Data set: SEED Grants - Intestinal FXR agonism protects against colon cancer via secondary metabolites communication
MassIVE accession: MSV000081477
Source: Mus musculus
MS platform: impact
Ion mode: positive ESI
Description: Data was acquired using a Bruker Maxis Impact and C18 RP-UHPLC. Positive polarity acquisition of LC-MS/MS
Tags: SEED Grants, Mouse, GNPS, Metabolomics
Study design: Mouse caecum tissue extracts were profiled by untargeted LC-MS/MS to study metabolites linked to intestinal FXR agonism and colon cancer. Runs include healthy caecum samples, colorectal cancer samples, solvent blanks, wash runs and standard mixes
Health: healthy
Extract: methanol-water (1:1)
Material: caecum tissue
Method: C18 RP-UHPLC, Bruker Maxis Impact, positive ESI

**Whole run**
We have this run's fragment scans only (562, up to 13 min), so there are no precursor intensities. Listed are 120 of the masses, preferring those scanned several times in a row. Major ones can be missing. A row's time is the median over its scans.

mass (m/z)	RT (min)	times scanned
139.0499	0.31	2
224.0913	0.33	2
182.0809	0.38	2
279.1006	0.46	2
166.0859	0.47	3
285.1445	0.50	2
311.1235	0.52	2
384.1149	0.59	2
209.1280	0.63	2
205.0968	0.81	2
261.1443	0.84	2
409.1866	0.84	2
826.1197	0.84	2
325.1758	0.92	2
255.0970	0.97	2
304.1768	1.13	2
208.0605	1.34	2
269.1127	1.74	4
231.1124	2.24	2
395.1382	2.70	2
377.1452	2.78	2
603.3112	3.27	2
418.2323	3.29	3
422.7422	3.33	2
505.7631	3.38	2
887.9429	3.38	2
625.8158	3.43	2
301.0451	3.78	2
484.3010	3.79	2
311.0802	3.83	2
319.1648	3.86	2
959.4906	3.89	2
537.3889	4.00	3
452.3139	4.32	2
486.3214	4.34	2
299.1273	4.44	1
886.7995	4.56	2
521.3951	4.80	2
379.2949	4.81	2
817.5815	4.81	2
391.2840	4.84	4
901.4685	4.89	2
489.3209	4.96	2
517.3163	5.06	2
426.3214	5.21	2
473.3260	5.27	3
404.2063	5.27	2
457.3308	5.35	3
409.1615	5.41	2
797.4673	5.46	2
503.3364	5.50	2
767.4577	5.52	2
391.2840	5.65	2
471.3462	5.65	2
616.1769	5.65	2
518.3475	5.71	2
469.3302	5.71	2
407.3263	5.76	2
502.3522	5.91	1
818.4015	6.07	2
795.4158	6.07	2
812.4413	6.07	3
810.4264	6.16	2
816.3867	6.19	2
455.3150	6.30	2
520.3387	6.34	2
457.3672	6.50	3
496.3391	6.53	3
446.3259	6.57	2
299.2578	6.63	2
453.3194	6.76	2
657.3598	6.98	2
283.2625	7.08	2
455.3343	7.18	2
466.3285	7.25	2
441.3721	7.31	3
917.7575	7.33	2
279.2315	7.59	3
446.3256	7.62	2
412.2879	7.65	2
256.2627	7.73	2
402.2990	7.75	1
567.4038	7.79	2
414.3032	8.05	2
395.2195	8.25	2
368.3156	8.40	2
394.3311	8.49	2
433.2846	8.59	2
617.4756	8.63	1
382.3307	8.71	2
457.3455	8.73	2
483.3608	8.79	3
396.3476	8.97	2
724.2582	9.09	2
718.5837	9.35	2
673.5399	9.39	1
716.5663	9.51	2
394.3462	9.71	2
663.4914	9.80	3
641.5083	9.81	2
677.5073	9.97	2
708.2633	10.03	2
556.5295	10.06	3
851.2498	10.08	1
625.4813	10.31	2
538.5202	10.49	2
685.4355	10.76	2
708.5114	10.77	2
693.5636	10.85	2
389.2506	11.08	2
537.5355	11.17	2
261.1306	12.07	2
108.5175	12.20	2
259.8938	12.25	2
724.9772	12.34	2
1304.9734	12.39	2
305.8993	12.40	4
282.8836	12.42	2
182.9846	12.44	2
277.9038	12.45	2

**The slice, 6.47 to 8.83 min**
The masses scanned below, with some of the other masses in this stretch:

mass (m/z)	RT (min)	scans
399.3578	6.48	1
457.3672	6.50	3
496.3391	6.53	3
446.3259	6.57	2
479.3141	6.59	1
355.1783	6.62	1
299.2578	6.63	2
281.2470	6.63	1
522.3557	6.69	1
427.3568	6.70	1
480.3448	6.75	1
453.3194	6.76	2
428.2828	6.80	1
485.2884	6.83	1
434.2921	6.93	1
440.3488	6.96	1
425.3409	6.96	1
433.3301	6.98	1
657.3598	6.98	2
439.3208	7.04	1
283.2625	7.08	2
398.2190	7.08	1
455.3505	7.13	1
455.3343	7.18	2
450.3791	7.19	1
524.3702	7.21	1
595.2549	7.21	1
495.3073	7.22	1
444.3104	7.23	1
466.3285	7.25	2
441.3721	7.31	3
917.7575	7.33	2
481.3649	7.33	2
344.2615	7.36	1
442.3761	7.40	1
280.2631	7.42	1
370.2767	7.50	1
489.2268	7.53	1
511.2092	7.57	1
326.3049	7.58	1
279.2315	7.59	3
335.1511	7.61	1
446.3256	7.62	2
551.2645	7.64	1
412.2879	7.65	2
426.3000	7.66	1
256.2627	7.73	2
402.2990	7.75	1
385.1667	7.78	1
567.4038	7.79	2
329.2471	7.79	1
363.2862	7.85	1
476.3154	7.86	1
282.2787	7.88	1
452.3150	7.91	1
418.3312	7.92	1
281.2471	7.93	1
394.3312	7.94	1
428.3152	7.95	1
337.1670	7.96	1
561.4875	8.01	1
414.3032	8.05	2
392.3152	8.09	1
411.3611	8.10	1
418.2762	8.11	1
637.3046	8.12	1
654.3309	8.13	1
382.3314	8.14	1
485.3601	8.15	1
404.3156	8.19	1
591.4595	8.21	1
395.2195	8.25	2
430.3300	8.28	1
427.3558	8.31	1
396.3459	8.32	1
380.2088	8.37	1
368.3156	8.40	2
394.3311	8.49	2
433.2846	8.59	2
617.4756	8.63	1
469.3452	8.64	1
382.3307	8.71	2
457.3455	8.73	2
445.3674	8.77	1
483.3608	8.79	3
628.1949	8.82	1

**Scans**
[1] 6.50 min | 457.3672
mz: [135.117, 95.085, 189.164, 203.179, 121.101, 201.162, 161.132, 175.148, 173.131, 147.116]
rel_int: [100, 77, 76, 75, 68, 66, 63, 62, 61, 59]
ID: Composition C30H49O3+; not identified further.
Annotated peaks:
203.179 C15H23+
189.164 C14H21+
175.148 C13H19+
173.131 C13H17+
161.132 C12H17+
147.116 C11H15+
135.117 C10H15+
121.101 C9H13+
95.085 C7H11+
Possible structures for C30H48O3 [M+H]+ (probability):
Soyasapogenol E, CC1(C)CC(=O)C2(C)CCC3(C)C(=CCC4C5(C)CCC(O)C(C)(CO)C5CCC43C)C2C1: 0.06
CC12COC(C1)C1(C)CCC3(C)C(=CCC4C5(C)CCC(O)C(C)(CO)C5CCC43C)C1C2: 0.04
CC1C(=O)CCC2C1(C)CCC1C2(C)CCC2(C)C3CC(C)(CO)CCC3(C=O)CCC12C: 0.03
none of these: 0.87

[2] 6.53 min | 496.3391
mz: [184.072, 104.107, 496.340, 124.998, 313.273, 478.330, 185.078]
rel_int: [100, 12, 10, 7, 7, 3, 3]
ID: Fragments are those of a lysophosphatidylcholine. Mass fits LPC 16:0, C24H50NO7P, as [M+H]+. Branching and the place of the chain on the backbone are not determined.
Annotated peaks:
496.340 C24H51NO7P+ (precursor)
313.273 C19H37O3+
184.072 C5H15NO4P+
104.107 C5H14NO+

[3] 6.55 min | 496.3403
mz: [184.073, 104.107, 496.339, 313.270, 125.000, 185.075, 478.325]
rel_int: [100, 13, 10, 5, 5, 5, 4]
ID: Level 3: LPC 16:0 | C24H50NO7P | [M+H]+.
Annotated peaks:
496.339 C24H51NO7P+ (precursor)
184.073 C5H15NO4P+
125.000 C2H6O4P+
104.107 C5H14NO+

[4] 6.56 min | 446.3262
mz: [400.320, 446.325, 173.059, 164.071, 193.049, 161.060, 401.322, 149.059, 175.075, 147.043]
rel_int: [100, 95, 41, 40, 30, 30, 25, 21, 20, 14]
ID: Composition C27H44NO4+; not identified further.
Annotated peaks:
446.325 C27H44NO4+ (precursor)
400.320 C26H42NO2+ loss of CH2O2
193.049 C10H9O4+
175.075 C11H11O2+
173.059 C11H9O2+
164.071 C9H10NO2+
161.060 C10H9O2+
149.059 C9H9O2+
147.043 C9H7O2+

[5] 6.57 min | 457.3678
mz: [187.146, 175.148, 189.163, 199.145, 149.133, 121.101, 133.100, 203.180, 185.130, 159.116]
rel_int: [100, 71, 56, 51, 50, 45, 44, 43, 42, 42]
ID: Composition C30H49O3+; not identified further.

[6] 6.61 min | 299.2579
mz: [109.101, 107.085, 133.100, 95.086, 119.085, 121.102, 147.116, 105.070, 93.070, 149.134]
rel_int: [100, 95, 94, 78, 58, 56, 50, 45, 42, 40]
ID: Composition C18H35O3+; not identified further. A better scan would help confirm this.
Annotated peaks:
147.116 C11H15+
119.085 C9H11+
109.101 C8H13+
107.085 C8H11+
105.070 C8H9+
95.086 C7H11+
93.070 C7H9+

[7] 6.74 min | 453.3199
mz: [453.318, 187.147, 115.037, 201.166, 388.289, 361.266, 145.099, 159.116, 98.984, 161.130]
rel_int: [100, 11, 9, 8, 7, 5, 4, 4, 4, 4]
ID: Best ion formula, uncertain: C26H45O6+.

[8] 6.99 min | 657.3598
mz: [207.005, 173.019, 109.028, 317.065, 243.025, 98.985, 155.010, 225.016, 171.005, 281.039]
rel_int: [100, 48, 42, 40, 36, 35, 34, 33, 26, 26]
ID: Fragments with one fitting formula: 109.028 C6H5O2+.

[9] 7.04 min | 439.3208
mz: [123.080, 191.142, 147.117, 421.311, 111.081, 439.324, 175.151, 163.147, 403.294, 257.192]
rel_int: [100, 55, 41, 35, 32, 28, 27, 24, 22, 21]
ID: Composition C29H43O3+; not identified further. A better scan would help confirm this.
Annotated peaks:
439.324 C29H43O3+ (precursor)
421.311 C29H41O2+ loss of H2O
191.142 C13H19O+
163.147 C12H19+
147.117 C11H15+
123.080 C8H11O+
111.081 C7H11O+

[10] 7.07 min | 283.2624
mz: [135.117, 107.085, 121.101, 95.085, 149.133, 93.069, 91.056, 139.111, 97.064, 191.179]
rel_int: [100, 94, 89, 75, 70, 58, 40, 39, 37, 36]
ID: Ion C18H35O2+, likely [M+H]+ of C18H34O2; structure open.
Annotated peaks:
149.133 C11H17+
139.111 C9H15O+
135.117 C10H15+
121.101 C9H13+
107.085 C8H11+
97.064 C6H9O+
95.085 C7H11+
93.069 C7H9+

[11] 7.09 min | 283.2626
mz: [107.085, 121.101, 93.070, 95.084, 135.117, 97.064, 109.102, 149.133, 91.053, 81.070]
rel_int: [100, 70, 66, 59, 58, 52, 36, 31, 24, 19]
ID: Composition C18H35O2+; not identified further. Another ion of the same compound would help confirm this.
Annotated peaks:
149.133 C11H17+
135.117 C10H15+
121.101 C9H13+
109.102 C8H13+
107.085 C8H11+
97.064 C6H9O+
93.070 C7H9+
91.053 C7H7+
81.070 C6H9+

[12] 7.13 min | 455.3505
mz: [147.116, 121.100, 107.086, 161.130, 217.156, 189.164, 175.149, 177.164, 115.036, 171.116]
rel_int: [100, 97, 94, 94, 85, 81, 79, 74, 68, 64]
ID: Composition C30H47O3+; not identified further.

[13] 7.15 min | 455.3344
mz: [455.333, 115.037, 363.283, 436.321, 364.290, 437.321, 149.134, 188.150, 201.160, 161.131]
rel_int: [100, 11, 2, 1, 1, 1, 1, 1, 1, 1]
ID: Best ion formula, uncertain: C24H48NaO6+.
Annotated peaks:
455.333 C24H48NaO6+ (precursor)
437.321 C24H46NaO5+ loss of H2O
115.037 C3H8NaO3+

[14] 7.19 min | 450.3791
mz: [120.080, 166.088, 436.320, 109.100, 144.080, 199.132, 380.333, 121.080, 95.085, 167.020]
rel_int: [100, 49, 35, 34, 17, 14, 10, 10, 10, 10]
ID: Best ion formula, uncertain: C24H52NO6+. Another ion of the same compound would help confirm this.
Annotated peaks:
199.132 C11H19O3+
95.085 C7H11+

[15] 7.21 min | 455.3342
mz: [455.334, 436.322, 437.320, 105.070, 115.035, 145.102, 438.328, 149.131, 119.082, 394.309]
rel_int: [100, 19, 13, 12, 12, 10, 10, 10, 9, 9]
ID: Composition C24H48NaO6+; not identified further. A better scan would help confirm this.

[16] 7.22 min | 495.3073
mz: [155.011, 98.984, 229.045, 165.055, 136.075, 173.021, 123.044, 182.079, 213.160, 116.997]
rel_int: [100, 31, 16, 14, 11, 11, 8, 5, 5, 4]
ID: Best ion formula, uncertain: C24H48O8P+. A better scan would help confirm this.
Annotated peaks:
173.021 C3H10O6P+
165.055 C9H9O3+
155.011 C3H8O5P+
123.044 C7H7O2+
98.984 H4O4P+

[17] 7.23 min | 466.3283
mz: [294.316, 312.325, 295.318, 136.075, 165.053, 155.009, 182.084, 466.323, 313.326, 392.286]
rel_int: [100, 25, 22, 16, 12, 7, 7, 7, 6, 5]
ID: Likely the lipid LPE O-18:1 (C23H48NO6P, [M+H]+). A better scan would help confirm this.
Annotated peaks:
466.323 C23H49NO6P+ (precursor)
312.325 C20H42NO+
294.316 C20H40N+
136.075 C8H10NO+

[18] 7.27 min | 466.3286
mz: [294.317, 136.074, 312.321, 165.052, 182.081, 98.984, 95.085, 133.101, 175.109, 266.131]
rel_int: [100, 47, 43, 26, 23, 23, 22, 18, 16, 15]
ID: Best ion formula, uncertain: C23H49NO6P+.

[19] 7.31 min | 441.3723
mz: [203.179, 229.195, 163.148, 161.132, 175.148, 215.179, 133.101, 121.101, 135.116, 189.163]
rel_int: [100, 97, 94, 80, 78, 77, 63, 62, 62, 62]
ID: Neutral formula C30H48O2 ([M+H]+); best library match Soyaspongenol C, SMILES CC1(C)C=CC2(C)CCC3(C)C(=CCC4C5(C)CCC(O)C(C)(CO)C5CCC43C)C2C1.
Annotated peaks:
229.195 C17H25+
215.179 C16H23+
203.179 C15H23+
189.163 C14H21+
175.148 C13H19+
163.148 C12H19+
161.132 C12H17+
135.116 C10H15+
133.101 C10H13+
121.101 C9H13+

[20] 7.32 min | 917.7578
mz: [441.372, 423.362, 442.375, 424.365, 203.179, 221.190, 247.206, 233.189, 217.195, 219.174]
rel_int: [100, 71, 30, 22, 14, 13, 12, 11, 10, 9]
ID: Composition C60H101O6+; not identified further.
Annotated peaks:
441.372 C30H49O2+
423.362 C30H47O+
247.206 C17H27O+
233.189 C16H25O+
221.190 C15H25O+
219.174 C15H23O+
217.195 C16H25+
203.179 C15H23+

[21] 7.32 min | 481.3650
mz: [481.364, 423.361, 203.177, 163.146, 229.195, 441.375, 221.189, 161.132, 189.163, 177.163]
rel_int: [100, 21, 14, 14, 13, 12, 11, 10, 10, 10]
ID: Ion C30H50NaO3+, likely [M+Na]+ of C30H50O3; structure open.
Annotated peaks:
481.364 C30H50NaO3+ (precursor)
423.361 C30H47O+
229.195 C17H25+
221.189 C15H25O+
189.163 C14H21+
177.163 C13H21+
161.132 C12H17+

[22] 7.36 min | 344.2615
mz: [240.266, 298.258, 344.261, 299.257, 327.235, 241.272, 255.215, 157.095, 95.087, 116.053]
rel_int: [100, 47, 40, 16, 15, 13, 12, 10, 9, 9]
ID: Precursor loses NH3 to 327.235.

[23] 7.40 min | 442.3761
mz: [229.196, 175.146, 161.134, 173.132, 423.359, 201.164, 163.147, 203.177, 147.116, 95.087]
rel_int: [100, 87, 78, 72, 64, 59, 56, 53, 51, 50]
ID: Best ion formula, uncertain: C30H49O2+. The selected precursor is its M+1 isotope peak.

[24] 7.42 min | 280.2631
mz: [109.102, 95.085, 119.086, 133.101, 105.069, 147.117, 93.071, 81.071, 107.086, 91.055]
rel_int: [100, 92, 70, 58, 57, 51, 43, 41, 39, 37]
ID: Likely the lipid FA 18:2 amide (C18H33NO, [M+H]+).
Annotated peaks:
147.117 C11H15+
133.101 C10H13+
119.086 C9H11+
109.102 C8H13+
107.086 C8H11+
105.069 C8H9+
95.085 C7H11+
91.055 C7H7+
81.071 C6H9+

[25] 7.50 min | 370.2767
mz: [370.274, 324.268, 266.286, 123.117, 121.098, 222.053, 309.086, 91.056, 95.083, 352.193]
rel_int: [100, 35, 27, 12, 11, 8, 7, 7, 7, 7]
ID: Best ion formula, uncertain: C21H40NO2S+. A better scan would help confirm this.

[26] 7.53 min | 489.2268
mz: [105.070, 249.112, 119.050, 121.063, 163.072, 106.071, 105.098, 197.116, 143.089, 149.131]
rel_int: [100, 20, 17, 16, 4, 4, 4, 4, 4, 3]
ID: Best ion formula, uncertain: C30H33O6+. Another ion of the same compound would help confirm this.
Annotated peaks:
249.112 C14H17O4+
197.116 C11H17O3+
105.070 C8H9+

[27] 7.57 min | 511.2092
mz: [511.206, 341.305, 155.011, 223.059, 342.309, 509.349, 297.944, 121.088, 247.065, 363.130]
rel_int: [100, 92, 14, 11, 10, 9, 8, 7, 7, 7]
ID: Best ion formula, uncertain: C30H32NaO6+. Another ion of the same compound would help confirm this.

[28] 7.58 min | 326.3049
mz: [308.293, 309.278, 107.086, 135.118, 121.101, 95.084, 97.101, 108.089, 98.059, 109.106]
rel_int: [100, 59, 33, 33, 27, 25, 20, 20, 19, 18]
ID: Composition C20H40NO2+; not identified further.

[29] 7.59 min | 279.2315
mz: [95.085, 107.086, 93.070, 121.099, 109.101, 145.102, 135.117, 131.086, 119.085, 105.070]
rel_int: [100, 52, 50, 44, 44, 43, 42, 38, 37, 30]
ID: Composition C18H31O2+; not identified further. A better scan would help confirm this.

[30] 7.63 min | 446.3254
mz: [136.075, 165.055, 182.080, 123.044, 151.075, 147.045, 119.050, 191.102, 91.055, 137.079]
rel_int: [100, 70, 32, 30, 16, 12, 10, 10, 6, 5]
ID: Composition C27H44NO4+; not identified further. A better scan would help confirm this.
Annotated peaks:
165.055 C9H9O3+
151.075 C9H11O2+
136.075 C8H10NO+
123.044 C7H7O2+
91.055 C7H7+

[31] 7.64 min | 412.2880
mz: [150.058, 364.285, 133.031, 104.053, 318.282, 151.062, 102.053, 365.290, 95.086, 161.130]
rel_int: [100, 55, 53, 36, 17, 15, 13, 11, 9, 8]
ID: Tentatively the lipid FA 18:2 amide of methionine (C23H41NO3S, [M+H]+).
Annotated peaks:
364.285 C22H38NO3+ loss of CH4S
150.058 C5H12NO2S+
133.031 C5H9O2S+
104.053 C4H10NS+
95.086 C7H11+

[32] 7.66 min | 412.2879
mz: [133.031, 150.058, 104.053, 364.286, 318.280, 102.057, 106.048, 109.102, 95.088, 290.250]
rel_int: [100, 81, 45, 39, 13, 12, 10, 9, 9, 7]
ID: Likely the lipid FA 18:2 amide of methionine (C23H41NO3S, [M+H]+). A better scan would help confirm this.
Annotated peaks:
290.250 C16H36NOS+
150.058 C5H12NO2S+
133.031 C5H9O2S+
109.102 C8H13+
104.053 C4H10NS+

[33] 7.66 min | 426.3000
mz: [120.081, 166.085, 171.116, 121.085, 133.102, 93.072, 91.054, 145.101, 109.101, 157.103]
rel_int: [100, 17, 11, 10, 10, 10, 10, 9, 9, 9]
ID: Tentatively the lipid FA 18:3 amide of phenylalanine (C27H39NO3, [M+H]+).
Annotated peaks:
171.116 C13H15+
145.101 C11H13+
133.102 C10H13+
120.081 C8H10N+
109.101 C8H13+
91.054 C7H7+

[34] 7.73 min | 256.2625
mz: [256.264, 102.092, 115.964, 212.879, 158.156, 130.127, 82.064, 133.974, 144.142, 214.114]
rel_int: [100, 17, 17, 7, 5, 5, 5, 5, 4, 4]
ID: Best ion formula, uncertain: C16H34NO+. A better scan would help confirm this.

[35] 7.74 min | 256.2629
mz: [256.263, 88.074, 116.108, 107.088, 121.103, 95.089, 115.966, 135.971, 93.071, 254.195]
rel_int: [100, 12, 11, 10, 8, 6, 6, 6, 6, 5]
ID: Best ion formula, uncertain: C16H34NO+.

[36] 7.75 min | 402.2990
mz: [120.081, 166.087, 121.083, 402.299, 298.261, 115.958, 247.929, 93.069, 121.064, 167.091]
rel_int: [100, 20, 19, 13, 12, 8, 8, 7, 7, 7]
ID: Tentatively the lipid FA 16:1 amide of phenylalanine (C25H39NO3, [M+H]+).
Annotated peaks:
402.299 C25H40NO3+ (precursor)
121.064 C8H9O+
120.081 C8H10N+

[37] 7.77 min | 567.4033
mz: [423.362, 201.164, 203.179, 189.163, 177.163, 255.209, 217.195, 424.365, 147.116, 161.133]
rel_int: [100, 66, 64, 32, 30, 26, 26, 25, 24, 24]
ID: Best ion formula, uncertain: C36H55O5+.
Annotated peaks:
423.362 C30H47O+
255.209 C19H27+
217.195 C16H25+
203.179 C15H23+
189.163 C14H21+
177.163 C13H21+
161.133 C12H17+
147.116 C11H15+
Possible structures for C36H56O6 [M+H-H2O]+ (probability):
CC1=C(O)C(=O)CC(OC2CC(C)(C)CC3C4=CCC5C6(C)CCC(O)C(C)(CO)C6CCC5(C)C4(C)CCC23C)O1: 0.14
none of these: 0.86

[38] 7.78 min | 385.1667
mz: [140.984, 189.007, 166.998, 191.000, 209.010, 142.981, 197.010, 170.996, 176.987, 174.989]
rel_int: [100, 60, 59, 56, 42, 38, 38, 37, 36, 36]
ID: Reads as metal adduct ion.

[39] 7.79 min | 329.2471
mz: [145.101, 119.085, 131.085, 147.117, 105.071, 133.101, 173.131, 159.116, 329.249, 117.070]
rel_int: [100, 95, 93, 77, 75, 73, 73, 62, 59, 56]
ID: Candidate ion formulas, none certain: C22H33O2+ 0.71. If C22H33O2+: peaks explained: 159.116 C12H15+, 147.117 C11H15+, 145.101 C11H13+, 133.101 C10H13+, 131.085 C10H11+, 119.085 C9H11+, 117.070 C9H9+, 105.071 C8H9+.

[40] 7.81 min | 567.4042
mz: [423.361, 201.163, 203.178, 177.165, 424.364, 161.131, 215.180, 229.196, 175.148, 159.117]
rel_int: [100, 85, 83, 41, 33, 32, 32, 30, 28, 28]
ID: Best ion formula, uncertain: C36H55O5+. A better scan would help confirm this.
Annotated peaks:
423.361 C30H47O+
229.196 C17H25+
215.180 C16H23+
203.178 C15H23+
201.163 C15H21+
175.148 C13H19+
159.117 C12H15+

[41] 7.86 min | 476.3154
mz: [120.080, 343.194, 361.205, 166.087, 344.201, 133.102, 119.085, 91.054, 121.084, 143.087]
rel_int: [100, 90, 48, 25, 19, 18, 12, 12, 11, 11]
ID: Composition C31H42NO3+; not identified further. A better scan would help confirm this.

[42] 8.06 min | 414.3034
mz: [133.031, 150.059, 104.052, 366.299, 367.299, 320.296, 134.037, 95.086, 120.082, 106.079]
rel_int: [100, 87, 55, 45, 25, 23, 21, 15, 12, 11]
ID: Likely the lipid FA 18:1 amide of methionine (C23H43NO3S, [M+H]+). A better scan would help confirm this.
Annotated peaks:
366.299 C22H40NO3+ loss of CH4S
150.059 C5H12NO2S+
133.031 C5H9O2S+
104.052 C4H10NS+

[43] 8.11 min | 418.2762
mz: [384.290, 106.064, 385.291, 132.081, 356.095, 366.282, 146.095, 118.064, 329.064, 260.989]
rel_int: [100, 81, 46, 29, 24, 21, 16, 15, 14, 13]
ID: Fragments with one fitting formula: 132.081 C9H10N+, 106.064 C7H8N+.

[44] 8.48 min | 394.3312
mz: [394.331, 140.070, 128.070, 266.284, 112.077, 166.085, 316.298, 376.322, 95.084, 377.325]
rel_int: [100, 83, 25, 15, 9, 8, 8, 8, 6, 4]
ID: Composition C24H44NO3+; not identified further. A better scan would help confirm this.
Annotated peaks:
394.331 C24H44NO3+ (precursor)
266.284 C18H36N+
140.070 C7H10NO2+
128.070 C6H10NO2+

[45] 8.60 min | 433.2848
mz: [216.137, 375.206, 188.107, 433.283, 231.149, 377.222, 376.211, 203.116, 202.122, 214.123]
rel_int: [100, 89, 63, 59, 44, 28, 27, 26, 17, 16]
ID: [M+H]+ of C28H36N2O2, probably CCOc1ccc2c(c1)C(C)=CC(C)(C)N2c1cc(OCC)cc2c1NC(C)(C)C=C2C. Class: Quinolines and derivatives.
Annotated peaks:
433.283 C28H37N2O2+ (precursor)
377.222 C24H29N2O2+ loss of C4H8
375.206 C24H27N2O2+ loss of C4H10
231.149 C14H19N2O+
216.137 C14H18NO+
214.123 C14H16NO+
202.122 C13H16NO+
188.107 C12H14NO+
Possible structures for C28H36N2O2 [M+H]+ (probability):
CCOc1ccc2c(c1)C(C)=CC(C)(C)N2c1cc(OCC)cc2c1NC(C)(C)C=C2C: 0.72
none of these: 0.28

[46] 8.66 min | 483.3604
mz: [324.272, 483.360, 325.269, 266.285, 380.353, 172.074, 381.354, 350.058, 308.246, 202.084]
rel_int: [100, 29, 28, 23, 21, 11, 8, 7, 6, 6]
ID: Ion C27H51N2O3S+, likely [M+H]+ of C27H50N2O3S; structure open. Class: Carboxylic acids and derivatives. A better scan would help confirm this.
Annotated peaks:
483.360 C27H51N2O3S+ (precursor)
324.272 C20H38NS+

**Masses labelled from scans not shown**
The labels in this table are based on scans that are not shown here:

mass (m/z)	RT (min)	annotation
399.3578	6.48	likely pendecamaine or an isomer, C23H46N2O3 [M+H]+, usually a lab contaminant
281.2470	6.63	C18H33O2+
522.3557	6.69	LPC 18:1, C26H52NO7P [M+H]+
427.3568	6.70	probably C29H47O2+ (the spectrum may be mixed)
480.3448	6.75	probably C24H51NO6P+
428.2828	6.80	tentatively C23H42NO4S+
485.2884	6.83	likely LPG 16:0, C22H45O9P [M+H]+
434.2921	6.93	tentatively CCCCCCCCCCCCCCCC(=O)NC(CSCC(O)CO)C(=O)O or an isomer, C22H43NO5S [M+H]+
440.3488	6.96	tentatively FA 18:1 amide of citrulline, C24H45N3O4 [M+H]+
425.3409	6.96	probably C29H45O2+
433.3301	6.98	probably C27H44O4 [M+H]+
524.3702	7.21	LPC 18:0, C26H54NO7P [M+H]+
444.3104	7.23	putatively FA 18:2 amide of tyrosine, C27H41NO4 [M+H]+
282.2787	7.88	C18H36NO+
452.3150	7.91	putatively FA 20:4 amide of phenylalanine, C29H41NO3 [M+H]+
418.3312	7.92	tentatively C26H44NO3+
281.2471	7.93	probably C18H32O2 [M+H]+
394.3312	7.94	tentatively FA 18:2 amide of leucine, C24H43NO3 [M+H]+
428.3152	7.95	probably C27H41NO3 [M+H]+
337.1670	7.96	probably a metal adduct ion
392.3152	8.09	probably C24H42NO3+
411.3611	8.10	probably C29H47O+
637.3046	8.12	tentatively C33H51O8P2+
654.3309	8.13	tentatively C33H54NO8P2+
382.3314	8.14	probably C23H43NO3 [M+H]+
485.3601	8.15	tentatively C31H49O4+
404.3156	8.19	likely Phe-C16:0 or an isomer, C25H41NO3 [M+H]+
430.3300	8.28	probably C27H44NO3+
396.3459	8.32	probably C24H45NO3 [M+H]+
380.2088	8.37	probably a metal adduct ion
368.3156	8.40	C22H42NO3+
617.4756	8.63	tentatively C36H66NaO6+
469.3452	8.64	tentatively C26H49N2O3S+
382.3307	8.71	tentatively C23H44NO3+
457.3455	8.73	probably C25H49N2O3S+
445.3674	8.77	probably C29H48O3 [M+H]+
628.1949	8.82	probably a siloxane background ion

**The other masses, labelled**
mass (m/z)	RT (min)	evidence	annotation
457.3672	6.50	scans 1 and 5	C30H49O3+
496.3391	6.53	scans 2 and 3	LPC 16:0, C24H50NO7P [M+H]+
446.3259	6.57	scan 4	C27H44NO4+
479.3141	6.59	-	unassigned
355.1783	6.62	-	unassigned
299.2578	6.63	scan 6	probably C18H35O3+
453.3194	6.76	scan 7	tentatively C26H45O6+
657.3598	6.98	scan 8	unassigned
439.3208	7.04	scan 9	probably C29H43O3+
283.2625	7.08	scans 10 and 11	probably C18H34O2 [M+H]+
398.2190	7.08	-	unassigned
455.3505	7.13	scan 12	probably C30H47O3+
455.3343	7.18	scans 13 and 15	tentatively C24H48NaO6+
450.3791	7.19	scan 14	tentatively C24H52NO6+
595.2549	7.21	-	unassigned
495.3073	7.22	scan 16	tentatively C24H48O8P+
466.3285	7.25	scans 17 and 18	likely LPE O-18:1, C23H48NO6P [M+H]+
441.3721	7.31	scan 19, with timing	putatively Soyaspongenol C, C30H48O2 [M+H]+, though it may just be [M+H-H2O]+ of the molecule that gives 481.3649 (C30H50O3)
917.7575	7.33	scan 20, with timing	probably [2M+H]+ of the molecule that gives 481.3649 (C30H50O3)
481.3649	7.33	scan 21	probably C30H50O3 [M+Na]+
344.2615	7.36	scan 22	unassigned
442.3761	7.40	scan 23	perhaps an isotope peak of C30H49O2+
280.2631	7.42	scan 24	likely FA 18:2 amide, C18H33NO [M+H]+
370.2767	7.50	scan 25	tentatively C21H40NO2S+
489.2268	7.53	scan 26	tentatively C30H33O6+
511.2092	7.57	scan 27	tentatively C30H32NaO6+
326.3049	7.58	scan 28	probably C20H40NO2+
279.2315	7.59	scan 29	probably C18H31O2+
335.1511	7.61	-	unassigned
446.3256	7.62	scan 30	probably C27H44NO4+
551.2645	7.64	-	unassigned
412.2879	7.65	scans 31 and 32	likely FA 18:2 amide of methionine, C23H41NO3S [M+H]+
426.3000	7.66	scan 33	tentatively FA 18:3 amide of phenylalanine, C27H39NO3 [M+H]+
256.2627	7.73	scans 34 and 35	tentatively C16H34NO+
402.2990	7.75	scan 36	tentatively FA 16:1 amide of phenylalanine, C25H39NO3 [M+H]+
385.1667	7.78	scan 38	probably a metal adduct ion
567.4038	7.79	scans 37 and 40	tentatively C36H55O5+
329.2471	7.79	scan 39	unassigned
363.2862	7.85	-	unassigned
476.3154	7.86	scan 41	probably C31H42NO3+
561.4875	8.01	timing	probably [2M+H]+ of the molecule that gives 281.2471 (C18H32O2)
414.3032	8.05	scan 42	likely FA 18:1 amide of methionine, C23H43NO3S [M+H]+
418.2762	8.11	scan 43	unassigned
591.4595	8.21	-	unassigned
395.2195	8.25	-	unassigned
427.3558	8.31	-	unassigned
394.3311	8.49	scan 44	probably C24H44NO3+
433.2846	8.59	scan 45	likely CCOc1ccc2c(c1)C(C)=CC(C)(C)N2c1cc(OCC)cc2c1NC(C)(C)C=C2C, C28H36N2O2 [M+H]+, usually a lab contaminant
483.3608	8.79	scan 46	probably C27H50N2O3S [M+H]+

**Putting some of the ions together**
- At 7.33 min, 2 masses probably come from one molecule, C30H50O3: 481.3649 [M+Na]+ and 917.7575 [2M+H]+.
- At 7.93 min, 2 masses probably come from one molecule, C18H32O2: 281.2471 [M+H]+ and 561.4875 [2M+H]+.